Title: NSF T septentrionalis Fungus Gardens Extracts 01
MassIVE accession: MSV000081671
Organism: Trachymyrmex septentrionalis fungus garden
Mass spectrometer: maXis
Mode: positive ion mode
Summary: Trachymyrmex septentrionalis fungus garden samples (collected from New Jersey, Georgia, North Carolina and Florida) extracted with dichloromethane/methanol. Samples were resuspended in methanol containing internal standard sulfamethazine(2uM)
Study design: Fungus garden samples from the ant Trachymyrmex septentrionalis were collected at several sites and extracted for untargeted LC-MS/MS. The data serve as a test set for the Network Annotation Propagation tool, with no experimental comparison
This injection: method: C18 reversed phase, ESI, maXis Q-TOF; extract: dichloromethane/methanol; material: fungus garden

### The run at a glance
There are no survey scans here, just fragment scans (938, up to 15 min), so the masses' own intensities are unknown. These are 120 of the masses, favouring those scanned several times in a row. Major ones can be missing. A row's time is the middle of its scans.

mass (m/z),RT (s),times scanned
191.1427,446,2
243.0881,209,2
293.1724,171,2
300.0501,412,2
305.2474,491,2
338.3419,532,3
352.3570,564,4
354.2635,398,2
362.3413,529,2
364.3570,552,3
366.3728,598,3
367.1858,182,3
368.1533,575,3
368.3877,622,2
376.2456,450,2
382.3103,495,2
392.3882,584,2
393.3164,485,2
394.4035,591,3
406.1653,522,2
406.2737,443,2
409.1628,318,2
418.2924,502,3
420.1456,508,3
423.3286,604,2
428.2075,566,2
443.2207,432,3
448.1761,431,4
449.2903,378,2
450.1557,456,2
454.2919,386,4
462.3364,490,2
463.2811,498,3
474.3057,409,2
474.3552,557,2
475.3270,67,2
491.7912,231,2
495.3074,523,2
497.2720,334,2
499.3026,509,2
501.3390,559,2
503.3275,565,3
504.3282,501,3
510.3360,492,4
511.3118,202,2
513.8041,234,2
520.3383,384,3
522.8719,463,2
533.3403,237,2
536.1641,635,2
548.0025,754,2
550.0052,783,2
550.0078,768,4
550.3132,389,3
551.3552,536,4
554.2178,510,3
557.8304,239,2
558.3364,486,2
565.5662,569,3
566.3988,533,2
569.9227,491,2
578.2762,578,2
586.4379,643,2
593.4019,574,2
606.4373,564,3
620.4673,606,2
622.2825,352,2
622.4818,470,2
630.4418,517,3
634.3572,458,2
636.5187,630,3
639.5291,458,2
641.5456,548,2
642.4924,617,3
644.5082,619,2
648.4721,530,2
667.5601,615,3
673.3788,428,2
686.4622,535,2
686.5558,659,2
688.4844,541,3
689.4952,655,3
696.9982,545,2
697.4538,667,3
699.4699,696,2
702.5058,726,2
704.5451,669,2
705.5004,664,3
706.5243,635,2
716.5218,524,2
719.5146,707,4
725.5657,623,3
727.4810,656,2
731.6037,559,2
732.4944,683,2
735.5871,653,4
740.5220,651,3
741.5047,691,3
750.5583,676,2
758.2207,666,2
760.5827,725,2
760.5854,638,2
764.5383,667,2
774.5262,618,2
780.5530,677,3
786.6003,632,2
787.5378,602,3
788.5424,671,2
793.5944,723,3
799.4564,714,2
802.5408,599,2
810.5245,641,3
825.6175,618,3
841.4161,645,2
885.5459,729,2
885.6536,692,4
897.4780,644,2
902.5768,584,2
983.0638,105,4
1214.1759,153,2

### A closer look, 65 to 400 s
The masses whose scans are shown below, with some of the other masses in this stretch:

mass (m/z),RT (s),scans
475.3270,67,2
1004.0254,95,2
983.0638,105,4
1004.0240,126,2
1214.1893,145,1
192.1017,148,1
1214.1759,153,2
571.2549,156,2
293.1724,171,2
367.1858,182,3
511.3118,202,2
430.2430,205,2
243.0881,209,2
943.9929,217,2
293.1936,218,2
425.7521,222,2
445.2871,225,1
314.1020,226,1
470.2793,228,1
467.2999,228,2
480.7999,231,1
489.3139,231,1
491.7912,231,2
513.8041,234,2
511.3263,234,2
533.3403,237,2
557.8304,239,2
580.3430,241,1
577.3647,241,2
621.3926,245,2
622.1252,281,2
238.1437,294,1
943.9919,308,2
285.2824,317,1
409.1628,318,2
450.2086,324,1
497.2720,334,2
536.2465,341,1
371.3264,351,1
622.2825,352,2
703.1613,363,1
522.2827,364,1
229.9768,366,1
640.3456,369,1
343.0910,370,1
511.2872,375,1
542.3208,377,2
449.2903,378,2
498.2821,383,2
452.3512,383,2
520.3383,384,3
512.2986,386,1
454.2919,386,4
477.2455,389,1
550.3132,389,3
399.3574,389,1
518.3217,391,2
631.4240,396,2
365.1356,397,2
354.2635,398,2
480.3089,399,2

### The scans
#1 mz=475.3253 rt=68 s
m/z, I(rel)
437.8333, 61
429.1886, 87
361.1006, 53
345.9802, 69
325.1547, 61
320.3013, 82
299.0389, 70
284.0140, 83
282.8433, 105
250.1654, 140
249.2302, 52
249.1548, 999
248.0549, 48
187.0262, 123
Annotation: Tentative composition C24H44N4NaO4+. This ion alone may not settle the call.
Peak assignments: 249.1548 = C9H21N4O4+; 249.2302 = C14H30N2Na+

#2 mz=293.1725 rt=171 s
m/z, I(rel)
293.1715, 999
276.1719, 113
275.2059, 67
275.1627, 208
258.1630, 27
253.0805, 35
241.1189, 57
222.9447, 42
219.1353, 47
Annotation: Tentative composition C15H26NaO4+.
Peak assignments: 219.1353 = C12H20NaO2+ (loss of C3H6O2); 275.1627 = C15H24NaO3+ (loss of H2O); 293.1715 = C15H26NaO4+ (precursor)
Structure candidates for C15H26O4 [M+Na]+, most likely first: 11% 5alpha,10alpha,11-Trihydroxyamorphan-3-one, CC1C(=O)CC2C(C1O)C(C(C)(C)O)CCC2(C)O; 89% none of these

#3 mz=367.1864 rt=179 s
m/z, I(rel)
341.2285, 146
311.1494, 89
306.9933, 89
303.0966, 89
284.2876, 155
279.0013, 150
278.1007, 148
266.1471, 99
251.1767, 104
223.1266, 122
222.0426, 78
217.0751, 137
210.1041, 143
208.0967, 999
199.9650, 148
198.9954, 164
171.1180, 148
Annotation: Tentative composition C18H27N2O6+.

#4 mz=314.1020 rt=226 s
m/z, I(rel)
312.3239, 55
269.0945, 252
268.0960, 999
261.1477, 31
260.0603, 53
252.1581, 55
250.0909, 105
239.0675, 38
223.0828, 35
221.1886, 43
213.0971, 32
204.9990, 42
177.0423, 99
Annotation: Tentative composition C17H16NO5+. This scan alone may not settle the call.
Peak assignments: 268.0960 = C16H14NO3+ (loss of CH2O2)

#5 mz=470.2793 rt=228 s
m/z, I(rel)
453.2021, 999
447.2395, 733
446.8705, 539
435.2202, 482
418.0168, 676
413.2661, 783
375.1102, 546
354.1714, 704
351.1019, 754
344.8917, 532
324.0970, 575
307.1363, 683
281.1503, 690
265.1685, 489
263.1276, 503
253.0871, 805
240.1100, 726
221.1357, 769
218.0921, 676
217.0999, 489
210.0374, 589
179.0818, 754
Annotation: Tentative composition C30H36N3O2+. This scan alone may not settle the call.

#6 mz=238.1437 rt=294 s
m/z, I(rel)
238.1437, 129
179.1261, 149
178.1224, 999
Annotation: Ion C13H20NO3+, likely [M+H]+ of C13H19NO3; structure open.
Peak assignments: 178.1224 = C11H16NO+ (loss of C2H4O2); 238.1437 = C13H20NO3+ (precursor)

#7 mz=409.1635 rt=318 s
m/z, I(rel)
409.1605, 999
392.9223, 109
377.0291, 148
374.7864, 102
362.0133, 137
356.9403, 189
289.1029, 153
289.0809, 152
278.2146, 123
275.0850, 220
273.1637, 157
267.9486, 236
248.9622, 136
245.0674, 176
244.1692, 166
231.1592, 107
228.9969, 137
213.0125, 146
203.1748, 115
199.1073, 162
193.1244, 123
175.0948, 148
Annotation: Tentative composition C22H26NaO6+. This scan alone may not settle the call.

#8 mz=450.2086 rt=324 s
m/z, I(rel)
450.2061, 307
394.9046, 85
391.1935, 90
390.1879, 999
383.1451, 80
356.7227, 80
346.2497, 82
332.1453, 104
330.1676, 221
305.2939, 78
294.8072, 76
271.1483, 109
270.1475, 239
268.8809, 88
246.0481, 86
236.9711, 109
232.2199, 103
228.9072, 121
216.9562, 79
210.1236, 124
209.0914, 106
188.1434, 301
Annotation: Losses from the precursor: C2H4O2 to 390.1879.

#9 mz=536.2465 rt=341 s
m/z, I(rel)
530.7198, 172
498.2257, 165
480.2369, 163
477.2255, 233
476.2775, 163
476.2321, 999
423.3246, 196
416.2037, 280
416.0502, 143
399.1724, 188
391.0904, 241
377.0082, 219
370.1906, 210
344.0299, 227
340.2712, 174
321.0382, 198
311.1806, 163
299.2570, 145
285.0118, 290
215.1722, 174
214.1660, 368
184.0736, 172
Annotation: Tentative composition C25H39NNaO10+. This scan alone may not settle the call.

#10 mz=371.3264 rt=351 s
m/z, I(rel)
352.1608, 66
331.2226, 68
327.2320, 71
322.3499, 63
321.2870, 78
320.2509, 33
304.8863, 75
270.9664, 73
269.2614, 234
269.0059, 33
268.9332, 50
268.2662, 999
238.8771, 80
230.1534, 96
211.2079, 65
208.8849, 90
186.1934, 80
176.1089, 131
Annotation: Tentative composition C21H43N2O3+. This scan alone may not settle the call. Some main peaks are unassigned, so the spectrum may be mixed.

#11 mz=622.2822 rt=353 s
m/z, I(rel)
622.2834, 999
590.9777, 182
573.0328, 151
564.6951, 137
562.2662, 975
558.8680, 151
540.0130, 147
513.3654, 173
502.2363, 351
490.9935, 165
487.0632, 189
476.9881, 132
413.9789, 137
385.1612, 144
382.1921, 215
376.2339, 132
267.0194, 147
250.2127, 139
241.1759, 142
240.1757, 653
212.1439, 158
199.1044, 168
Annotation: Tentative composition C29H45NNaO12+. This scan alone may not settle the call.

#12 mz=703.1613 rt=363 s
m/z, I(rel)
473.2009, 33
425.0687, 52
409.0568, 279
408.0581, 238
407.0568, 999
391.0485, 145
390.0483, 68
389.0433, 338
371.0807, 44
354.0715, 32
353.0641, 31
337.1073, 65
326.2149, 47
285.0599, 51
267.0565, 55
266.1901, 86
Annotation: Tentative formulas, best first: C28H35N2O17S+, score 0.10.

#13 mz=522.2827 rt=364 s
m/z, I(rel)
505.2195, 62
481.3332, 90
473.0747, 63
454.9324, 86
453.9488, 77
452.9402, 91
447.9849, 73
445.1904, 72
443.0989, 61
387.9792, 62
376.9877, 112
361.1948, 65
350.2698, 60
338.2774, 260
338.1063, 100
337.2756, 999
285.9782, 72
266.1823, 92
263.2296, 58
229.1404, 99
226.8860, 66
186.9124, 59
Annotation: Tentative composition C24H45NO9P+. This scan alone may not settle the call.

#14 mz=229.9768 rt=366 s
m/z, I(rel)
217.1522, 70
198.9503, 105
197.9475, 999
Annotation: Reads as inorganic or metal-containing ion. This scan alone may not settle the call.

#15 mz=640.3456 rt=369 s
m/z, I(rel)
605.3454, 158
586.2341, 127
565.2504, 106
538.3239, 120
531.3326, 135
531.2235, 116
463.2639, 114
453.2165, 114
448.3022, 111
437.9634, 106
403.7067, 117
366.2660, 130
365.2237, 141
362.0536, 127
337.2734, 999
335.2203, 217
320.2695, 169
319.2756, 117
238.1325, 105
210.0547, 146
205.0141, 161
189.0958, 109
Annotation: Tentative composition C29H55NO12P+.
Peak assignments: 205.0141 = C6H8NO5P+•; 210.0547 = C13H8NO2+; 335.2203 = C20H31O4+; 337.2734 = C21H37O3+; 531.3326 = C27H50NO7P+•
Structure candidates for C29H54NO12P [M+H]+, most likely first: 10% Hexosyl LPE 18:2, CCCCCC=CCC=CCCCCCCCC(=O)OC(CO)COP(=O)(O)OCCNC1OC(CO)C(O)C(O)C1O; 5% CCCCCC=CCC=CCCCCCCCC(=O)OCC(O)COP(=O)(O)OCCNCC1(O)OCC(O)C(O)C1O; 3% CCCCCC=CCC=CCCCCCCCC(=O)OC(CO)COP(=O)(O)OCCNCC1(O)OCC(O)C(O)C1O; 82% none of these

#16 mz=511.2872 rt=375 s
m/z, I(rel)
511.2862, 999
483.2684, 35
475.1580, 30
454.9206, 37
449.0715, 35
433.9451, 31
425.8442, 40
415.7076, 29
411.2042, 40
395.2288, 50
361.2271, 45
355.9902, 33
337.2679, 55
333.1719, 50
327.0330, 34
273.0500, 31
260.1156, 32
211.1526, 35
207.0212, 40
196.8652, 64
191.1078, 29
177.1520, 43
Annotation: Tentative composition C25H44NaO9+. This ion alone may not settle the call.

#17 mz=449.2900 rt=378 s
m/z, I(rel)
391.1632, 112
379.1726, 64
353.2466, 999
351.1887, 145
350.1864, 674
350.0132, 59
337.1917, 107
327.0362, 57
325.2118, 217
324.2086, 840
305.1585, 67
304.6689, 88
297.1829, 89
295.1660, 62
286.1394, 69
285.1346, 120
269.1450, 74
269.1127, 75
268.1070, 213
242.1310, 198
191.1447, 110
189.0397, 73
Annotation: Tentatively O=C(Nc1ccc(Cc2ccc(NC(=O)NC3CCCCC3)cc2)cc1)NC1CCCCC1 (C27H36N4O2, [M+H]+). This scan alone may not settle the call.
Peak assignments: 189.0397 = C8H5N4O2+; 242.1310 = C16H18O2+•; 268.1070 = C15H14N3O2+; 285.1346 = C15H17N4O2+; 324.2086 = C22H28O2+•; 337.1917 = C21H25N2O2+; 350.1864 = C21H24N3O2+ (loss of C6H13N); 353.2466 = C24H33O2+ (loss of C3H4N4)
Structure candidates for C27H36N4O2 [M+H]+, most likely first: 52% O=C(Nc1ccc(Cc2ccc(NC(=O)NC3CCCCC3)cc2)cc1)NC1CCCCC1; 48% none of these

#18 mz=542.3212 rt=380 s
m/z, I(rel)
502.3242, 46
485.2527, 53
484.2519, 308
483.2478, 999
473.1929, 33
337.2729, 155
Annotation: Ion C26H50NNaO7P+, likely [M+Na]+ of C26H50NO7P; structure open. Class: Glycerophospholipids.
Peak assignments: 337.2729 = C21H37O3+; 483.2478 = C23H41NaO7P+ (loss of C3H9N)

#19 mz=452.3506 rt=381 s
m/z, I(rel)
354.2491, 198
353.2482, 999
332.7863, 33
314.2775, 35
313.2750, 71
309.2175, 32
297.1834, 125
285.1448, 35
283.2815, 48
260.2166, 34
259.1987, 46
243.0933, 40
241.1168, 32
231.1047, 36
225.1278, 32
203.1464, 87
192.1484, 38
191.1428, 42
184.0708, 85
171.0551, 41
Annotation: Tentative composition C30H46NO2+. This scan alone may not settle the call.
Peak assignments: 191.1428 = C13H19O+; 297.1834 = C20H25O2+; 353.2482 = C24H33O2+ (loss of C6H13N)

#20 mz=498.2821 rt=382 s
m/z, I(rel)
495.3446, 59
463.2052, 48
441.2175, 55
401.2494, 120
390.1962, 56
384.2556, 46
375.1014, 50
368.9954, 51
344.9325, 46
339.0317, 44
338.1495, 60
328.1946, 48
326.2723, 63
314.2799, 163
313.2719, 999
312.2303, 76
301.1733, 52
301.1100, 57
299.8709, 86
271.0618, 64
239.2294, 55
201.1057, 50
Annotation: Tentative composition C22H45NO9P+. Class: Glycerophospholipids.
Peak assignments: 312.2303 = C14H35NO4P+; 313.2719 = C19H37O3+

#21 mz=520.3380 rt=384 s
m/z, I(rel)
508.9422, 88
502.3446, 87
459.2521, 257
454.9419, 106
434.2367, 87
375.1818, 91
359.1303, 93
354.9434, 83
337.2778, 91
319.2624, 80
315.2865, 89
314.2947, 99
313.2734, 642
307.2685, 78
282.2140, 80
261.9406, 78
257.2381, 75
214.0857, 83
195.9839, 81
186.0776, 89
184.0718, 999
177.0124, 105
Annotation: The ion is C26H51NO7P+. This scan alone may not settle the call.

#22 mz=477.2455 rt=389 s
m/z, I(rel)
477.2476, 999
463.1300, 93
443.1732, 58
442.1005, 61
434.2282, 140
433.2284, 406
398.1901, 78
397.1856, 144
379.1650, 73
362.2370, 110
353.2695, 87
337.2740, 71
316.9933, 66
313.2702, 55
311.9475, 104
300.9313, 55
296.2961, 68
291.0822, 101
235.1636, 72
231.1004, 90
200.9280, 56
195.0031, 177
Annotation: Tentative composition C24H38NaO8+.

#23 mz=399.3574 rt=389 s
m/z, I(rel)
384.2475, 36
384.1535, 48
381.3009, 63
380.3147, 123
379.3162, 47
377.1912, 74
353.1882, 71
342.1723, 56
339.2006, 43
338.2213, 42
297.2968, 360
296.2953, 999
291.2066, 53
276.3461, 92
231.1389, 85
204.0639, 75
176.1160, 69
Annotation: Ion C23H47N2O3+, likely [M+H]+ of C23H46N2O3; structure open. Class: Carboxylic acids and derivatives.
Peak assignments: 296.2953 = C19H38NO+
Structure candidates for C23H46N2O3 [M+H]+, most likely first: 38% pendecamaine, CCCCCCCCCCCCCCCC(=O)NCCC[N+](C)(C)CC(=O)[O-]; 62% none of these

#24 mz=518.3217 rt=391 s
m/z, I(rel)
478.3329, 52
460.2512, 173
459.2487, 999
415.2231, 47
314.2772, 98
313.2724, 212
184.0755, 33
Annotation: [M+Na]+ of LPC 16:0, C24H50NO7P.
Peak assignments: 313.2724 = C19H37O3+; 415.2231 = C19H37NaO6P+; 459.2487 = C21H41NaO7P+ (loss of C3H9N)

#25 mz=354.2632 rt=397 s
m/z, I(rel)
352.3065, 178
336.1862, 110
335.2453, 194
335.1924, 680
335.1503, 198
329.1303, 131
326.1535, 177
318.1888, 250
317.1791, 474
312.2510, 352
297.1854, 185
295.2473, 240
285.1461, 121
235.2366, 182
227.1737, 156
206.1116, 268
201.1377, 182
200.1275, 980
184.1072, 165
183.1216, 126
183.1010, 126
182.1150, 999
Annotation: Tentative composition C20H36NO4+. Some main peaks are unassigned, so the spectrum may be mixed.

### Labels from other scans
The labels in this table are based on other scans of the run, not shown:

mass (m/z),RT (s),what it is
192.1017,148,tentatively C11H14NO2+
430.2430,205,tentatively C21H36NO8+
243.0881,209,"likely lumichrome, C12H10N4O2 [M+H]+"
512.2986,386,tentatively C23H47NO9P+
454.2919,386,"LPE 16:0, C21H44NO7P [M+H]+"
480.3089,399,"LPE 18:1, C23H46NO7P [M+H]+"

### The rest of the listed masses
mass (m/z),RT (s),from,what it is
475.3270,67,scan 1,tentatively C24H44N4NaO4+
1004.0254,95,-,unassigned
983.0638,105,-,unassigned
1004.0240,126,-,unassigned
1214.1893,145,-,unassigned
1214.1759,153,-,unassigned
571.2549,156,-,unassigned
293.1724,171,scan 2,tentatively C15H26NaO4+
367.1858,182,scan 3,tentatively C18H27N2O6+
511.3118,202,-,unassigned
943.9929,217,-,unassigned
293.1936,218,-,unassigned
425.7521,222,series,"probably a PEG-type polymer or detergent, one of a series 44.026 Da apart in neutral mass"
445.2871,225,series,"probably a PEG-type polymer or detergent, one of a series 44.026 Da apart in neutral mass"
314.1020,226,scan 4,tentatively C17H16NO5+
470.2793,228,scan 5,tentatively C30H36N3O2+
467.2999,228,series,"probably a PEG-type polymer or detergent, one of a series 44.026 Da apart in neutral mass"
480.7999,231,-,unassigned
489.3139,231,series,"probably a PEG-type polymer or detergent, one of a series 44.026 Da apart in neutral mass"
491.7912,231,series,"probably a PEG-type polymer or detergent, one of a series 44.026 Da apart in neutral mass"
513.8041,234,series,"probably a PEG-type polymer or detergent, one of a series 44.026 Da apart in neutral mass"
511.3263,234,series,"probably a PEG-type polymer or detergent, one of a series 44.026 Da apart in neutral mass"
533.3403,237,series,"probably a PEG-type polymer or detergent, one of a series 44.026 Da apart in neutral mass"
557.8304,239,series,"probably a PEG-type polymer or detergent, one of a series 44.026 Da apart in neutral mass"
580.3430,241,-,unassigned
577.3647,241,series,"probably a PEG-type polymer or detergent, one of a series 44.026 Da apart in neutral mass"
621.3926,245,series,"probably a PEG-type polymer or detergent, one of a series 44.026 Da apart in neutral mass"
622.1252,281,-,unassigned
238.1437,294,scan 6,probably C13H19NO3 [M+H]+
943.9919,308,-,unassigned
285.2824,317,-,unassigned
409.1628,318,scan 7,tentatively C22H26NaO6+
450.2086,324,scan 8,unassigned
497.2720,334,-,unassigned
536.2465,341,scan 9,tentatively C25H39NNaO10+
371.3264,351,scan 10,tentatively C21H43N2O3+ (the spectrum may be mixed)
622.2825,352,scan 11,tentatively C29H45NNaO12+
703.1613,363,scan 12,unassigned
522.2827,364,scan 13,tentatively C24H45NO9P+
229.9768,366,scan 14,probably an inorganic or metal-containing ion
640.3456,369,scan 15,tentatively C29H55NO12P+
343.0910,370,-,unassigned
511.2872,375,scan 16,tentatively C25H44NaO9+
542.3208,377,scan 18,probably C26H50NO7P [M+Na]+
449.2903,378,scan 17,"tentatively O=C(Nc1ccc(Cc2ccc(NC(=O)NC3CCCCC3)cc2)cc1)NC1CCCCC1, C27H36N4O2 [M+H]+, usually a lab contaminant"
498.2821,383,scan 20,tentatively C22H45NO9P+
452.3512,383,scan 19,tentatively C30H46NO2+
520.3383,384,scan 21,probably C26H51NO7P+
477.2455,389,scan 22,tentatively C24H38NaO8+
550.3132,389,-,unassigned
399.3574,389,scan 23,probably C23H46N2O3 [M+H]+
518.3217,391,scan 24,"LPC 16:0, C24H50NO7P [M+Na]+"
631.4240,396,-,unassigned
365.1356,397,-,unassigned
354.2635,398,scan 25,tentatively C20H36NO4+ (the spectrum may be mixed)